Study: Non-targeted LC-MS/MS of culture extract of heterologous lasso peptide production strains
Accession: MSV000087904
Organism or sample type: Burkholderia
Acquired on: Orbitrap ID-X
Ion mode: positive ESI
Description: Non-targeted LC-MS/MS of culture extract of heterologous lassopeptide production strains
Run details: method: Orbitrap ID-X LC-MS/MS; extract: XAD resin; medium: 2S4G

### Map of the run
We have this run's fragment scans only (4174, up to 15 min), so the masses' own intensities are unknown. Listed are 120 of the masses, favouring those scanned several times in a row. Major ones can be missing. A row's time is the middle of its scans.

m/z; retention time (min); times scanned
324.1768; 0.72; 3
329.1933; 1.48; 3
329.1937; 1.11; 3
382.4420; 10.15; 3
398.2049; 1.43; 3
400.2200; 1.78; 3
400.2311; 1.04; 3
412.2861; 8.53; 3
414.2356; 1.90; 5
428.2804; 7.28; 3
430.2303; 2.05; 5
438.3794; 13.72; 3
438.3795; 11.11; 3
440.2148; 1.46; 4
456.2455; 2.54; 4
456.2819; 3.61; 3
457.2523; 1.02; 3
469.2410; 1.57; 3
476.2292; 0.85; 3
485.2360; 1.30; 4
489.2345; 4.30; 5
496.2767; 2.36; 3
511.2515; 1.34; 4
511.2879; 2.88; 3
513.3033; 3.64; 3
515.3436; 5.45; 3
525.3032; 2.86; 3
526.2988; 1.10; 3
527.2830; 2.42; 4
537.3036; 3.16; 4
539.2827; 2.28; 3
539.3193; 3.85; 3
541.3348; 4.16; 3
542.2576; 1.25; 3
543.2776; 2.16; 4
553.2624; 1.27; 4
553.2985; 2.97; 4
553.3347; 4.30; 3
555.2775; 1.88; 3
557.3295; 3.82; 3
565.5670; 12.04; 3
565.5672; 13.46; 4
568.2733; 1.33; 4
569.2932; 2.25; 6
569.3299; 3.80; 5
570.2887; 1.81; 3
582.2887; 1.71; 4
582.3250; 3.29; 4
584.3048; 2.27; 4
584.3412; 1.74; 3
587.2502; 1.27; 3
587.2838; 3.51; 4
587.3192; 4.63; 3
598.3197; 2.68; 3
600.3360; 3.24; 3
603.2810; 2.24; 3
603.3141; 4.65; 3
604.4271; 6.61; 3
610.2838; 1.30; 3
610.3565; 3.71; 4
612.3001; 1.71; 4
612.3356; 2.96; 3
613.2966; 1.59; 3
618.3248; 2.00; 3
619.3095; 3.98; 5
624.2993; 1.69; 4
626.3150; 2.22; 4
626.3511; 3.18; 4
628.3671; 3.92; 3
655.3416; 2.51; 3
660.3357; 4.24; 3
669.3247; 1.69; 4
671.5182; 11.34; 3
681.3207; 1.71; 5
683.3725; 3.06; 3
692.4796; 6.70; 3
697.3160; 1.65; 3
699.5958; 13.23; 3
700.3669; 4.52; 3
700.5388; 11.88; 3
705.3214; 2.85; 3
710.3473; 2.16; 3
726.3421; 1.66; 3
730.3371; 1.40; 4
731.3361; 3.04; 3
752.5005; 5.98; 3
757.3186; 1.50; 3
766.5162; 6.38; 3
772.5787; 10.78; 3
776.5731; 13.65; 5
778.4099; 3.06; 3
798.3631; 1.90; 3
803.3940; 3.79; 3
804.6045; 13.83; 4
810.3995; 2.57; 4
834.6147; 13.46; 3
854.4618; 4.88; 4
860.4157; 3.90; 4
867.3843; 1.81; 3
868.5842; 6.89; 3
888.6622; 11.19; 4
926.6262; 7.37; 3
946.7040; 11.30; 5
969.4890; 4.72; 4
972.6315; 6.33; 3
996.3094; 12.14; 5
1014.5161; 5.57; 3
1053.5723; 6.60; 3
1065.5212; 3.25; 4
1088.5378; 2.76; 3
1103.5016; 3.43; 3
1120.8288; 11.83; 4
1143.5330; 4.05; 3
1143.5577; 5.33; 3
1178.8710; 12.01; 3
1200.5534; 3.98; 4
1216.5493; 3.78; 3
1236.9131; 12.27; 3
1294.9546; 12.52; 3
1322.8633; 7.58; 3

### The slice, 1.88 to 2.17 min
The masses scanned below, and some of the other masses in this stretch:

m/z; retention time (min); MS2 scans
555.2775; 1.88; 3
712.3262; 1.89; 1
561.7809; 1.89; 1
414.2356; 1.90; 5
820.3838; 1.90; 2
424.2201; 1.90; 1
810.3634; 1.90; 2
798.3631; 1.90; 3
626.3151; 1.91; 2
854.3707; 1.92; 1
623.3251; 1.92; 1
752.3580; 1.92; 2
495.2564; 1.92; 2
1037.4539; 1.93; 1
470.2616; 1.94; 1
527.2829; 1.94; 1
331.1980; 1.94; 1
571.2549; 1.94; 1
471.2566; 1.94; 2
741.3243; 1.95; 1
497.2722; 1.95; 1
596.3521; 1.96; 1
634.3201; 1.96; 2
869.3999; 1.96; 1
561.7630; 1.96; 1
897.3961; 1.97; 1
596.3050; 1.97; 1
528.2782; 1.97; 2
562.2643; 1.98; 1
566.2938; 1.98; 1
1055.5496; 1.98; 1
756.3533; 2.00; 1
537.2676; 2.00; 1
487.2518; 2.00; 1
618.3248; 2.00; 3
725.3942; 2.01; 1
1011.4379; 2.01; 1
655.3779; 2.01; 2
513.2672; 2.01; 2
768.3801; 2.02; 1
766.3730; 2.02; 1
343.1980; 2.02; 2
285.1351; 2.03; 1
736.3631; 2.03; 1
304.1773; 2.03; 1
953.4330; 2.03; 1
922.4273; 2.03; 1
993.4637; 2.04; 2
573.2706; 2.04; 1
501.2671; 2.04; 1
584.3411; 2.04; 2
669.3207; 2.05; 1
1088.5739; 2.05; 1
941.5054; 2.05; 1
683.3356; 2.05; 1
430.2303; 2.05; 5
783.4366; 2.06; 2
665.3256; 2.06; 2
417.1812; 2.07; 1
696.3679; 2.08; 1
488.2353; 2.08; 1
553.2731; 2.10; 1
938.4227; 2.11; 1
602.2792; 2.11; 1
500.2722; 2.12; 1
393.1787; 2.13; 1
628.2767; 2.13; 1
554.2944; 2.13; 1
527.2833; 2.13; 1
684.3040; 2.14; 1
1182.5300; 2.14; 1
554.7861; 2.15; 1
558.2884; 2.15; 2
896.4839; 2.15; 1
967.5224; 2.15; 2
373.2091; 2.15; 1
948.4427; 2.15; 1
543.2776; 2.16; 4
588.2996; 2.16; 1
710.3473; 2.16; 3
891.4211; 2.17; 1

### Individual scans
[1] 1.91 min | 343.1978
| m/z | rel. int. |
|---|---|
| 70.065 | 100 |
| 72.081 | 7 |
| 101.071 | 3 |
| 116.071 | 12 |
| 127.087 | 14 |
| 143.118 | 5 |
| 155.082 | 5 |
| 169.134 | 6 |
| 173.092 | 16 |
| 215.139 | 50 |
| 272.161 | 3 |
Ion formula C15H27N4O5+; adduct and structure open. (p = 0.99). Class: Polypeptides. Possibly formed in the source.
Peaks: 215.139 C10H19N2O3+ | 173.092 C7H13N2O3+ | 169.134 C9H17N2O+ | 143.118 C7H15N2O+ | 116.071 C5H10NO2+ | 72.081 C4H10N+ | 70.065 C4H8N+

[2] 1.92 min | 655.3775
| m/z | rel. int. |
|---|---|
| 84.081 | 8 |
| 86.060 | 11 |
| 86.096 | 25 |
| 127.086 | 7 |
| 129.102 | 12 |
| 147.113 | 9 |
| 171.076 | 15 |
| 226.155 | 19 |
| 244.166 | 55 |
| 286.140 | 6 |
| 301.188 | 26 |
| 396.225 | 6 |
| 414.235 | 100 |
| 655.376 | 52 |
Ion C29H51N8O9+, likely [M+H]+ of C29H50N8O9; structure open. (p = 0.83).
Peaks: 655.376 C29H51N8O9+ (precursor) | 414.235 C18H32N5O6+ | 396.225 C18H30N5O5+ | 244.166 C11H22N3O3+ | 226.155 C11H20N3O2+ | 171.076 C7H11N2O3+ | 147.113 C6H15N2O2+ | 129.102 C6H13N2O+ | 86.096 C5H12N+ | 86.060 C4H8NO+ | 84.081 C5H10N+

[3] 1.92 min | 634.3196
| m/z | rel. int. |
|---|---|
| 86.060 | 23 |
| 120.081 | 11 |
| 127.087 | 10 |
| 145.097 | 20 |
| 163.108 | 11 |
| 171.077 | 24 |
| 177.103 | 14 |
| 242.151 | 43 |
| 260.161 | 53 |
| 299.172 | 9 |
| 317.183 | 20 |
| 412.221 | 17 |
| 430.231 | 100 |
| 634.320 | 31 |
Ion C29H44N7O9+, likely [M+H]+ of C29H43N7O9; structure open. (p = 0.92). Class: Carboxylic acids and derivatives.
Peaks: 634.320 C29H44N7O9+ (precursor) | 430.231 C18H32N5O7+ | 317.183 C13H25N4O5+ | 299.172 C13H23N4O4+ | 242.151 C11H20N3O3+ | 177.103 C10H13N2O+ | 171.077 C7H11N2O3+ | 163.108 C6H15N2O3+ | 145.097 C6H13N2O2+ | 120.081 C8H10N+ | 86.060 C4H8NO+

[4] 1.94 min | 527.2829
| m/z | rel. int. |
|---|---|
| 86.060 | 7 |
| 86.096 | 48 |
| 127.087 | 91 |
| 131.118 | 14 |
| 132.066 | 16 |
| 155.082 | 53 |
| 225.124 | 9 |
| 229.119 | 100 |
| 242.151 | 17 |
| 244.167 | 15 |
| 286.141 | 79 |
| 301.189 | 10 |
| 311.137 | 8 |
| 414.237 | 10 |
Ion C23H39N6O8+, likely [M+H]+ of C23H38N6O8; structure open. (p = 0.92). Class: Polypeptides.
Possible structures for C23H38N6O8 [M+H]+ (probability): CC(C)CC(NC(=O)CN)C(=O)NC(C)C(=O)NCC(=O)N1CCCC1C(=O)N1C(O)CCC1C(=O)O, p=9% | CC(C)CC(NC(=O)CN)C(=O)NC(C)C(=O)NCC(=O)N1CCCC1C(=O)N1CC(O)CC1C(=O)O (in silico), p=5% | none of these, p=86%
Peaks: 286.141 C14H22O6+• | 244.167 C11H22N3O3+ | 242.151 C11H20N3O3+ | 225.124 C11H17N2O3+ | 132.066 C5H10NO3+ | 131.118 C6H15N2O+ | 86.096 C5H12N+ | 86.060 C4H8NO+

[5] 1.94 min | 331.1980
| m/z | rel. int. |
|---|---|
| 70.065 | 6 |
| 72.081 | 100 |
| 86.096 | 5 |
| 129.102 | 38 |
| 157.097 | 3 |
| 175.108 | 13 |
Ion C14H27N4O5+, likely [M+H]+ of C14H26N4O5; structure open. (p = 1.00).
Peaks: 175.108 C7H15N2O3+ | 129.102 C6H13N2O+ | 86.096 C5H12N+ | 72.081 C4H10N+ | 70.065 C4H8N+

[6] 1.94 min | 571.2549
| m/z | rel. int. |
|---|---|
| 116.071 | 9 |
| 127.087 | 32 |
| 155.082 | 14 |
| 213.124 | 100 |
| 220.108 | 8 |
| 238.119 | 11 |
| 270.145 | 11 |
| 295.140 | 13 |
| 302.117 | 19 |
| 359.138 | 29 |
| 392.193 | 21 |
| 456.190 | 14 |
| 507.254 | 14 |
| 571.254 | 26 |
Small ions: 116.071 C5H10NO2+. No formula scored well. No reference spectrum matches.

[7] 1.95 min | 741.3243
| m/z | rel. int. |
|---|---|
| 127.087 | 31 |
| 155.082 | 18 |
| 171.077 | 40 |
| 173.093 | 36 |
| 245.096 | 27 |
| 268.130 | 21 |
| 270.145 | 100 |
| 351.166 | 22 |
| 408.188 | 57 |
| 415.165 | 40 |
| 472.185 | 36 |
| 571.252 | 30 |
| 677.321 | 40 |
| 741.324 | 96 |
Best ion formula, uncertain: C31H49N8O11S+. (p = 0.59).
Peaks: 741.324 C31H49N8O11S+ (precursor) | 173.093 C7H13N2O3+ | 171.077 C7H11N2O3+

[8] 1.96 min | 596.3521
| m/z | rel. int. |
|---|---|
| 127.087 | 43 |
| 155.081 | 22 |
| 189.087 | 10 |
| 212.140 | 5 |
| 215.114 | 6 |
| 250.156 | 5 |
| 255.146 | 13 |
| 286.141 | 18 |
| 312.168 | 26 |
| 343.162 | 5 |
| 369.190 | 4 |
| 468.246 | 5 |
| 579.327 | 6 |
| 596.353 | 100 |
Ion C26H46N9O7+, likely [M+H]+ of C26H45N9O7; structure open. (p = 0.98). Class: Polypeptides.
Peaks: 596.353 C26H46N9O7+ (precursor) | 579.327 C26H43N8O7+ (loss of NH3) | 468.246 C21H34N5O7+ | 343.162 C14H23N4O6+ | 255.146 C11H19N4O3+ | 250.156 C13H20N3O2+ | 215.114 C8H15N4O3+ | 212.140 C10H18N3O2+ | 189.087 C7H13N2O4+

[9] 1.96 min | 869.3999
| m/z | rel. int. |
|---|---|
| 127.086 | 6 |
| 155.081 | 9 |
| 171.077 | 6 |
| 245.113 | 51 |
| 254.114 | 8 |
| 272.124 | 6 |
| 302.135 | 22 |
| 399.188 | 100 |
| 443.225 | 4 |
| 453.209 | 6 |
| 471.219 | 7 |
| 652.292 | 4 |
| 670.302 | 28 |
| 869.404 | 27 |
Small ions: 171.077 C7H11N2O3+. No formula scored well. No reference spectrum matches.

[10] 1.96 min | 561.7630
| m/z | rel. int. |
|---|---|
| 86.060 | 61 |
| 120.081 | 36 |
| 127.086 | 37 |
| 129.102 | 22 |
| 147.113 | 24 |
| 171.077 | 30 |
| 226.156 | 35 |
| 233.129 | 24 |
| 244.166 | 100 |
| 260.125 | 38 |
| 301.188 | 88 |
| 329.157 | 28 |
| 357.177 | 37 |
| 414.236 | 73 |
Small ions: 171.077 C7H11N2O3+, 147.113 C6H15N2O2+, 129.102 C6H13N2O+, 120.081 C8H10N+, 86.060 C4H8NO+. No formula scored well. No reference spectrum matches.

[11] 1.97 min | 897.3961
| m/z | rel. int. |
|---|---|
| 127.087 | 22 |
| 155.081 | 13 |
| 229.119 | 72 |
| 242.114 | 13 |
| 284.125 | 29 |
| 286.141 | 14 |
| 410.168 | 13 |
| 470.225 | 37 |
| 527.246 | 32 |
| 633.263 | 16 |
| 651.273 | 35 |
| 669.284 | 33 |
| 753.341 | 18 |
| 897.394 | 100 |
Ion C37H57N10O16+, likely [M+H]+ of C37H56N10O16; structure open. (p = 0.75).
Peaks: 897.394 C37H57N10O16+ (precursor) | 229.119 C10H17N2O4+

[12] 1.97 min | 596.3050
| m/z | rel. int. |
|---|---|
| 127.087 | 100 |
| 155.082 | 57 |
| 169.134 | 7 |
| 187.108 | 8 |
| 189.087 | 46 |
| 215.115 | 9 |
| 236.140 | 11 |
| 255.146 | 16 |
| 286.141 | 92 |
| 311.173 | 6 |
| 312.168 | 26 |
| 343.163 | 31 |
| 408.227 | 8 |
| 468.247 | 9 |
Ion C26H42N7O9+, likely [M+H]+ of C26H41N7O9; structure open. (p = 0.82). Class: Polypeptides.
Possible structures for C26H41N7O9 [M+H]+ (probability): CC(C)C(NC(=O)C1CCCN1C(=O)CN)C(=O)NCC(=O)N1CCCC1C(=O)N1CC(O)CC1C(=O)NCC(=O)O (in silico), p=13% | none of these, p=87%
Peaks: 255.146 C11H19N4O3+ | 236.140 C12H18N3O2+ | 215.115 C8H15N4O3+ | 189.087 C7H13N2O4+ | 187.108 C8H15N2O3+ | 169.134 C9H17N2O+

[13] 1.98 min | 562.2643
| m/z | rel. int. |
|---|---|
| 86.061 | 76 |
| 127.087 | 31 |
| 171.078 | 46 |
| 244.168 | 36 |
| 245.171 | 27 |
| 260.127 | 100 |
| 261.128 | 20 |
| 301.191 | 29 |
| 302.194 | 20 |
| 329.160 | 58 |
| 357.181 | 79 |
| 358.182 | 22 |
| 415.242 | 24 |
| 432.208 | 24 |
Small ions: 86.061 C4H8NO+. No formula scored well. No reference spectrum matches.

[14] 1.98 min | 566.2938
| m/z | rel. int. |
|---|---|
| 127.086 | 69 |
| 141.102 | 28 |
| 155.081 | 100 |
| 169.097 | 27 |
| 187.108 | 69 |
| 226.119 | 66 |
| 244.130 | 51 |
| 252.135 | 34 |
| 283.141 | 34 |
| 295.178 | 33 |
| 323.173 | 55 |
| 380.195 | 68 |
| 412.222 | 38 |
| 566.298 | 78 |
Small ions: 169.097 C8H13N2O2+, 141.102 C7H13N2O+. No formula scored well. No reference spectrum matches.

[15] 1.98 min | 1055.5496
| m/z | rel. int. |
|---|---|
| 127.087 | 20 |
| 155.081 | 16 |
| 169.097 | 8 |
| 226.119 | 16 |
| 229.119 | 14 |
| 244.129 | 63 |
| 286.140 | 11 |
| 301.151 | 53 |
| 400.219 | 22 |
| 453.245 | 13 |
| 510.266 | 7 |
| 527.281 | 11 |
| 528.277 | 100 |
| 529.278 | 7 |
Possibly a dimer of the ion at 528.277. Small ions: 169.097 C8H13N2O2+. No formula scored well. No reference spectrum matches.

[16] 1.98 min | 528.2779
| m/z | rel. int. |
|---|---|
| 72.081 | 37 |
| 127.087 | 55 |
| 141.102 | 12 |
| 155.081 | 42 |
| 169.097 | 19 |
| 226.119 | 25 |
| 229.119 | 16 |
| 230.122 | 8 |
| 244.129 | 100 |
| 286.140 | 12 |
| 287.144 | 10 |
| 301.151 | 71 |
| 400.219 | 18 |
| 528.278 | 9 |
Ion C22H38N7O8+, likely [M+H]+ of C22H37N7O8; structure open. (p = 0.96).
Peaks: 528.278 C22H38N7O8+ (precursor) | 400.219 C17H30N5O6+ | 301.151 C12H21N4O5+ | 244.129 C10H18N3O4+ | 229.119 C10H17N2O4+ | 226.119 C10H16N3O3+ | 169.097 C8H13N2O2+ | 141.102 C7H13N2O+ | 72.081 C4H10N+

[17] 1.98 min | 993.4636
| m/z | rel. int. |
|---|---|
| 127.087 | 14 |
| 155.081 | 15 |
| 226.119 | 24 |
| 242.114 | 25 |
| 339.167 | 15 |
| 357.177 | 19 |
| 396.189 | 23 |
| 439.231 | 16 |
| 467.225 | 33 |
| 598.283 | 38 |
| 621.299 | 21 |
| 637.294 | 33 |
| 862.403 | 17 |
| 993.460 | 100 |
No formula scored well. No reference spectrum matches.

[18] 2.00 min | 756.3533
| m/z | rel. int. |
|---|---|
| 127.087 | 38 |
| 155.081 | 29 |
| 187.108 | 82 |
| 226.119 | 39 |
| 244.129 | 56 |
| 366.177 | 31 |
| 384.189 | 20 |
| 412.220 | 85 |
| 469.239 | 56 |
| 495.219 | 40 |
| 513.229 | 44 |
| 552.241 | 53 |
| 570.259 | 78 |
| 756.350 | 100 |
Best ion formula, uncertain: C31H50N9O13+. (p = 0.56).
Peaks: 756.350 C31H50N9O13+ (precursor) | 244.129 C10H18N3O4+ | 226.119 C10H16N3O3+ | 187.108 C8H15N2O3+

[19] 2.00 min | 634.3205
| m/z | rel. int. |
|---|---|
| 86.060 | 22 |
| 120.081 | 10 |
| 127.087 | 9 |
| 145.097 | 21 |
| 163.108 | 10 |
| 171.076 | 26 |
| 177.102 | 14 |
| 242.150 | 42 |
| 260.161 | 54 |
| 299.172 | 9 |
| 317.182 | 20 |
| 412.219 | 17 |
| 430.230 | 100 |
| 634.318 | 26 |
Ion C29H44N7O9+, likely [M+H]+ of C29H43N7O9; structure open. (p = 0.92).
Peaks: 634.318 C29H44N7O9+ (precursor) | 430.230 C18H32N5O7+ | 412.219 C18H30N5O6+ | 317.182 C13H25N4O5+ | 299.172 C13H23N4O4+ | 260.161 C11H22N3O4+ | 242.150 C11H20N3O3+ | 177.102 C10H13N2O+ | 171.076 C7H11N2O3+ | 163.108 C6H15N2O3+ | 145.097 C6H13N2O2+ | 120.081 C8H10N+ | 86.060 C4H8NO+

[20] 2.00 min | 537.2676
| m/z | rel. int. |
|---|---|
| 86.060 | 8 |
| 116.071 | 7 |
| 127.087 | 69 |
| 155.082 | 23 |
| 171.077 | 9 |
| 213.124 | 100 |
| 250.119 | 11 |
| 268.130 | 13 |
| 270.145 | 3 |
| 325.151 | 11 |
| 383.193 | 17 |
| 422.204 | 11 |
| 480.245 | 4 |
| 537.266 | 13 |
Ion C24H37N6O8+, likely [M+H]+ of C24H36N6O8; structure open. (p = 1.00).
Peaks: 537.266 C24H37N6O8+ (precursor) | 480.245 C22H34N5O7+ (loss of C2H3NO) | 422.204 C19H28N5O6+ | 383.193 C17H27N4O6+ | 325.151 C14H21N4O5+ | 268.130 C12H18N3O4+ | 250.119 C12H16N3O3+ | 213.124 C10H17N2O3+ | 171.077 C7H11N2O3+ | 116.071 C5H10NO2+ | 86.060 C4H8NO+

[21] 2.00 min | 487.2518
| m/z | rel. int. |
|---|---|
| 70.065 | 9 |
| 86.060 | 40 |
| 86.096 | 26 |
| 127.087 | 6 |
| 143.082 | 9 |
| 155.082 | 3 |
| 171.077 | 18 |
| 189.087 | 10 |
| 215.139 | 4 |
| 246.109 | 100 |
Ion formula C20H35N6O8+; adduct and structure open. (p = 0.99).
Peaks: 246.109 C9H16N3O5+ | 215.139 C10H19N2O3+ | 189.087 C7H13N2O4+ | 171.077 C7H11N2O3+ | 143.082 C6H11N2O2+ | 86.096 C5H12N+ | 86.060 C4H8NO+ | 70.065 C4H8N+

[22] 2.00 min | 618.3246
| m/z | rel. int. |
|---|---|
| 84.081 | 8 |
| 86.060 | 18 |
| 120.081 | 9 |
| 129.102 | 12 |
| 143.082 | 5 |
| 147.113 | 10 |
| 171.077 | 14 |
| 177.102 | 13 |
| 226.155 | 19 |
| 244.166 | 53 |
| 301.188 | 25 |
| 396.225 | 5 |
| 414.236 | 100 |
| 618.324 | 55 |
Likely NCCCCC(NC(=O)C1CCCN1C(=O)CNC(=O)C1CC(O)CN1C(=O)C(Cc1ccccc1)NC(=O)CN)C(=O)O or a close isomer (C29H43N7O8, [M+H]+). (p = 0.75). Class: Carboxylic acids and derivatives.
Peaks: 618.324 C29H44N7O8+ (precursor) | 414.236 C18H32N5O6+ | 396.225 C18H30N5O5+ | 301.188 C13H25N4O4+ | 244.166 C11H22N3O3+ | 226.155 C11H20N3O2+ | 177.102 C10H13N2O+ | 171.077 C7H11N2O3+ | 147.113 C6H15N2O2+ | 143.082 C6H11N2O2+ | 129.102 C6H13N2O+ | 120.081 C8H10N+ | 86.060 C4H8NO+ | 84.081 C5H10N+

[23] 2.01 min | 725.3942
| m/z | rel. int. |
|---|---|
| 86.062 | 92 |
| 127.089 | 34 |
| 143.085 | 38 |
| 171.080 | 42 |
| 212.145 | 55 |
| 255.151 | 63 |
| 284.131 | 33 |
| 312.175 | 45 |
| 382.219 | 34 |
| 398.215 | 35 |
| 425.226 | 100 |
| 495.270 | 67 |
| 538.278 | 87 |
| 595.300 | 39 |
No formula scored well. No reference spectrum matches.

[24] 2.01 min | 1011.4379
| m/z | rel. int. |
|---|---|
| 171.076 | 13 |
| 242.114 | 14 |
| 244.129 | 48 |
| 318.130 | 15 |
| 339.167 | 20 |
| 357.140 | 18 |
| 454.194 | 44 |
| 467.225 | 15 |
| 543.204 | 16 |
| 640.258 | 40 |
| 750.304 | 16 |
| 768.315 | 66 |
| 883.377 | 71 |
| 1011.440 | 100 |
Small ions: 171.076 C7H11N2O3+. No formula scored well. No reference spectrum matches.

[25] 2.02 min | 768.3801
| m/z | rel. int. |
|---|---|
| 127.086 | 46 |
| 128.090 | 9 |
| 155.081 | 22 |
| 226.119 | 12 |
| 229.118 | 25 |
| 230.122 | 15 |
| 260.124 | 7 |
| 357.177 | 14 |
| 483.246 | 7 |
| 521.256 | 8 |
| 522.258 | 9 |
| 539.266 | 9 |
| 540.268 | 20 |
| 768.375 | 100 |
No formula scored well. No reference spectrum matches.

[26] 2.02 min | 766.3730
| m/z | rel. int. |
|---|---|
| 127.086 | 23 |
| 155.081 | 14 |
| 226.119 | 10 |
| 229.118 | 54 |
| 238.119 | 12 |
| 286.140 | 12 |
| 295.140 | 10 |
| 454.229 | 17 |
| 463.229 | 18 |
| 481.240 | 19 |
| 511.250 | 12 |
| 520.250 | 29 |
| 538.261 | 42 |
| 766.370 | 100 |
No formula scored well. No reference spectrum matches.

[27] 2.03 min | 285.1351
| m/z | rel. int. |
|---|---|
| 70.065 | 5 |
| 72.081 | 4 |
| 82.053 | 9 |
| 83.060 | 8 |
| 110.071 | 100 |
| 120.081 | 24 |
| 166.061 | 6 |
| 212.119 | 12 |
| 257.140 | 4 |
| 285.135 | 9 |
Likely CYCLO(-HIS-PHE), O=C1NC(Cc2cnc[nH]2)C(=O)NC1Cc1ccccc1 or a close isomer (C15H16N4O2, [M+H]+). (p = 0.71).
Peaks: 285.135 C15H17N4O2+ (precursor) | 212.119 C13H14N3+ (loss of C2H3NO2) | 166.061 C7H8N3O2+ | 120.081 C8H10N+ | 110.071 C5H8N3+ | 83.060 C4H7N2+ | 70.065 C4H8N+

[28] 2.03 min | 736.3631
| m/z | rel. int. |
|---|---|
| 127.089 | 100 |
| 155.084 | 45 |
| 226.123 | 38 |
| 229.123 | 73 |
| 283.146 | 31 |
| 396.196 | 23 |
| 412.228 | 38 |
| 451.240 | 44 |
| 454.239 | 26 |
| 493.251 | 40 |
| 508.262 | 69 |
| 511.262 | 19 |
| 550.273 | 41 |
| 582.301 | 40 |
Best ion formula, uncertain: C32H50N9O11+. This scan alone may not settle the call. (p = 0.71).
Possible structures for C32H49N9O11 [M+H]+ (probability): CC(NC(=O)C1CCCN1C(=O)CNC(=O)C(C)NC(=O)C1CCCN1C(=O)CNC(=O)C1CC(O)CN1C(=O)C1CCCN1C(=O)CN)C(=O)O (in silico), p=10% | none of these, p=90%
Peaks: 229.123 C15H17O2+ | 226.123 C15H16NO+

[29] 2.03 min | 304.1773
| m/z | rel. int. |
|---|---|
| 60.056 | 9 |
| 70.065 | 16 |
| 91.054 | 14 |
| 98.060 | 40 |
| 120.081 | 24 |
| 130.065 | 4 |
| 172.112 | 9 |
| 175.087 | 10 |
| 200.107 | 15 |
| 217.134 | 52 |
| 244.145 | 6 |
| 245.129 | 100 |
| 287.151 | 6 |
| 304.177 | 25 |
Likely N=C(N)NCCCC1NC(=O)C(Cc2ccccc2)NC1=O or a close isomer (C15H21N5O2, [M+H]+). (p = 0.74). Class: Carboxylic acids and derivatives.
Peaks: 304.177 C15H22N5O2+ (precursor) | 287.151 C15H19N4O2+ (loss of NH3) | 245.129 C14H17N2O2+ (loss of CH5N3) | 244.145 C14H18N3O+ (loss of CH4N2O) | 217.134 C13H17N2O+ (loss of C2H5N3O) | 200.107 C13H14NO+ | 175.087 C10H11N2O+ | 172.112 C12H14N+ | 130.065 C9H8N+ | 120.081 C8H10N+ | 98.060 C5H8NO+ | 91.054 C7H7+ | 70.065 C4H8N+

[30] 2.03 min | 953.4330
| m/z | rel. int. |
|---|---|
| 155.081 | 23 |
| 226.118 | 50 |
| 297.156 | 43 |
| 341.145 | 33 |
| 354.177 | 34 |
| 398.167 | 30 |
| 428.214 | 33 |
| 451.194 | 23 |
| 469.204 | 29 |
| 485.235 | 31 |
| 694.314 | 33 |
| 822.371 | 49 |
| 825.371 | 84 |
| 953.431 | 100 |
Best ion formula, uncertain: C38H65N8O20+. This ion alone may not settle the call. (p = 0.69).
Peaks: 953.431 C38H65N8O20+ (precursor) | 226.118 C10H16N3O3+

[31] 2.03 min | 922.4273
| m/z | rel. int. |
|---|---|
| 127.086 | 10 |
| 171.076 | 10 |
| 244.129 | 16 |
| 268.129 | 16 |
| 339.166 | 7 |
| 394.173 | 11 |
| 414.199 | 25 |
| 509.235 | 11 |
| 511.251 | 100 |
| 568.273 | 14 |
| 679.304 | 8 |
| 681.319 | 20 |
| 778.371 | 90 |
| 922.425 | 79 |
Ion C39H60N11O15+, likely [M+H]+ of C39H59N11O15; structure open. (p = 0.73).
Possible structures for C39H59N11O15 [M+H]+ (probability): CC(NC(=O)C1CCCN1C(=O)CNC(=O)C1CC(O)CN1C(=O)C1CCCN1C(=O)CNC(=O)C1CC(O)CN1C(=O)C1CCCN1C(=O)CNC(=O)C(N)CO)C(=O)NCC(=O)O (in silico), p=10% | none of these, p=90%
Peaks: 922.425 C39H60N11O15+ (precursor) | 268.129 C12H18N3O4+ | 244.129 C10H18N3O4+ | 171.076 C7H11N2O3+

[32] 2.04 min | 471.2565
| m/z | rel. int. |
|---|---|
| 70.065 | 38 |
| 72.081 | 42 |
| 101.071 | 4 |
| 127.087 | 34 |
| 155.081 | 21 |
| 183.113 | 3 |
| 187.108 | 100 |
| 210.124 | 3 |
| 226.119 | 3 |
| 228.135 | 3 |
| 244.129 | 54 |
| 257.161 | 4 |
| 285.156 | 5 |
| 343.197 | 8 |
Ion C20H35N6O7+, likely [M+H]+ of C20H34N6O7; structure open. (p = 0.91). Class: Polypeptides.
Peaks: 343.197 C15H27N4O5+ | 285.156 C12H21N4O4+ | 244.129 C10H18N3O4+ | 187.108 C8H15N2O3+ | 72.081 C4H10N+ | 70.065 C4H8N+

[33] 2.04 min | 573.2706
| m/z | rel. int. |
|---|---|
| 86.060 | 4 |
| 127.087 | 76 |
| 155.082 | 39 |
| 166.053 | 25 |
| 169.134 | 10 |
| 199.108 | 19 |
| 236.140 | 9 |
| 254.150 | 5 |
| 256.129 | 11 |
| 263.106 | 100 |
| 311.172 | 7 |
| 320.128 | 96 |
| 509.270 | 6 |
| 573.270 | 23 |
Small ions: 169.134 C9H17N2O+. No formula scored well. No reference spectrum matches.

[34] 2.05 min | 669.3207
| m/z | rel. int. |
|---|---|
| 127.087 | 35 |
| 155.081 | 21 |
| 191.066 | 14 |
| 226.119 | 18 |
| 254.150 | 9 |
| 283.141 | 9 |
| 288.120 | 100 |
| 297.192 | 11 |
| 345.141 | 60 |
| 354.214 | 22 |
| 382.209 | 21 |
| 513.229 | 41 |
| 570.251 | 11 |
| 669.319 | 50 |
Best ion formula, uncertain: C28H45N8O11+. (p = 0.60).
Peaks: 669.319 C28H45N8O11+ (precursor) | 570.251 C23H36N7O10+ (loss of C5H9NO) | 513.229 C21H33N6O9+ | 297.192 C14H25N4O3+ | 254.150 C12H20N3O3+ | 226.119 C10H16N3O3+ | 191.066 C6H11N2O5+

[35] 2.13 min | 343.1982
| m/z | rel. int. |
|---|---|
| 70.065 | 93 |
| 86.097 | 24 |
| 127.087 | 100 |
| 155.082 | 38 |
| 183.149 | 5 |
Ion C15H27N4O5+, likely [M+H]+ of C15H26N4O5; structure open. (p = 0.99). Class: Polypeptides.
Peaks: 183.149 C10H19N2O+ | 86.097 C5H12N+ | 70.065 C4H8N+

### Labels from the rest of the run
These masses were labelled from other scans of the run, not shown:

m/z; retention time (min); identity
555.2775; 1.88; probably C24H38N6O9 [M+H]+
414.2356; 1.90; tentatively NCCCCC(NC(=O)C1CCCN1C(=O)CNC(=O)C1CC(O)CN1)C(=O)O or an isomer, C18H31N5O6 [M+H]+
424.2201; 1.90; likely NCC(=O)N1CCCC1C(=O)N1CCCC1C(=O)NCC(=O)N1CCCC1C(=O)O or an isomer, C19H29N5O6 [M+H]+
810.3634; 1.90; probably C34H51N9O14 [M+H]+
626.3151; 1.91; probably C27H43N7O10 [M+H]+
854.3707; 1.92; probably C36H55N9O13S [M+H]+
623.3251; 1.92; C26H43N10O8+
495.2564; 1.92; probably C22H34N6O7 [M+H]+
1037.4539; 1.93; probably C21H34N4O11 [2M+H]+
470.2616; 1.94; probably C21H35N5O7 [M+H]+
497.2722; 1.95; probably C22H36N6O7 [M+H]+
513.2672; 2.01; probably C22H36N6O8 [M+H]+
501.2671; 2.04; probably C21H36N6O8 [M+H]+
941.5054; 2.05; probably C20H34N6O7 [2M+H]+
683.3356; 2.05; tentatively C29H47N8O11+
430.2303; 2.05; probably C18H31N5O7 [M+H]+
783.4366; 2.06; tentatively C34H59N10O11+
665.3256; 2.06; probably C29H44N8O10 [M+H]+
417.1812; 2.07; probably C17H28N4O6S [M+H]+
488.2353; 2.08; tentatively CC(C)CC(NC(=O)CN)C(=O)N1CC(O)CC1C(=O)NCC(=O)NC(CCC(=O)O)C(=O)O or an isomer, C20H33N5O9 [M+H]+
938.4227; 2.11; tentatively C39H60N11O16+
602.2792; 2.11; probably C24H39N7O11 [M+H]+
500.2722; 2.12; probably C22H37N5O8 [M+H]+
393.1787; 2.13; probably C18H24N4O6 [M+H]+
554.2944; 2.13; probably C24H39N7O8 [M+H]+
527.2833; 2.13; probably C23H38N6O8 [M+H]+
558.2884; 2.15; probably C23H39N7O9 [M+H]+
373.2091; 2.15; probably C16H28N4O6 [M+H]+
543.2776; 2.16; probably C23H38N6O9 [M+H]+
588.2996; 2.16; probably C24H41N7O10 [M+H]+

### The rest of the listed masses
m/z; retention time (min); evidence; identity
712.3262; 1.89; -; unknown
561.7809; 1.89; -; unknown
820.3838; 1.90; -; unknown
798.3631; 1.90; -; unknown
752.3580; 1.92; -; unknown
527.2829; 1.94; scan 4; probably C23H38N6O8 [M+H]+
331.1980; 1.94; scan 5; probably C14H26N4O5 [M+H]+
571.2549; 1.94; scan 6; unknown
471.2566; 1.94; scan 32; probably C20H34N6O7 [M+H]+
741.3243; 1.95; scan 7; tentatively C31H49N8O11S+
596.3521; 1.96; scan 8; probably C26H45N9O7 [M+H]+
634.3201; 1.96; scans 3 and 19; probably C29H43N7O9 [M+H]+
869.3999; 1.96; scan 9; unknown
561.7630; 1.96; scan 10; unknown
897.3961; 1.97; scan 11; probably C37H56N10O16 [M+H]+
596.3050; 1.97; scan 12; probably C26H41N7O9 [M+H]+
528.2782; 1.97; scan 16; probably C22H37N7O8 [M+H]+
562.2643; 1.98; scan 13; unknown
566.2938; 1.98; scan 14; unknown
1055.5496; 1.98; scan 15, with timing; probably [2M+H]+ of the molecule that gives 528.2782 (C22H37N7O8)
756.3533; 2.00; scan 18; tentatively C31H50N9O13+
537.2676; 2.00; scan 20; probably C24H36N6O8 [M+H]+
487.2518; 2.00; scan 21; C20H35N6O8+
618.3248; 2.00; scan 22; likely NCCCCC(NC(=O)C1CCCN1C(=O)CNC(=O)C1CC(O)CN1C(=O)C(Cc1ccccc1)NC(=O)CN)C(=O)O or an isomer, C29H43N7O8 [M+H]+
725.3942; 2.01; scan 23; unknown
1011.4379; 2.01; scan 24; unknown
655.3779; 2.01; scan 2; probably C29H50N8O9 [M+H]+
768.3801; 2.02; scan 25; unknown
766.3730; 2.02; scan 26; unknown
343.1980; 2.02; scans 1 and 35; probably C15H26N4O5 [M+H]+
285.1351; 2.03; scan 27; likely CYCLO(-HIS-PHE) or an isomer, C15H16N4O2 [M+H]+
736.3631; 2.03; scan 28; tentatively C32H50N9O11+
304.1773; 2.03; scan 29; likely N=C(N)NCCCC1NC(=O)C(Cc2ccccc2)NC1=O or an isomer, C15H21N5O2 [M+H]+
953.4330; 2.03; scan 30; tentatively C38H65N8O20+
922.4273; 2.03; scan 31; probably C39H59N11O15 [M+H]+
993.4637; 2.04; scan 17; unknown
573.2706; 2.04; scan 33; unknown
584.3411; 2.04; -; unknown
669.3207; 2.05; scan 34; tentatively C28H45N8O11+
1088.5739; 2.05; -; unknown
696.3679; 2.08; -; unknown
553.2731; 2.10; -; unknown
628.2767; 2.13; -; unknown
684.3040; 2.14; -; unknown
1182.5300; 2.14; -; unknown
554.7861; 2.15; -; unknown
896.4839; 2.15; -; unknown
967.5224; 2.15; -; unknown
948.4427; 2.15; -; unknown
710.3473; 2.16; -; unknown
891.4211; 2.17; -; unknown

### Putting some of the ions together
- At 1.97 min, 2 masses probably come from one molecule, C22H37N7O8: 528.2782 [M+H]+ and 1055.5496 [2M+H]+.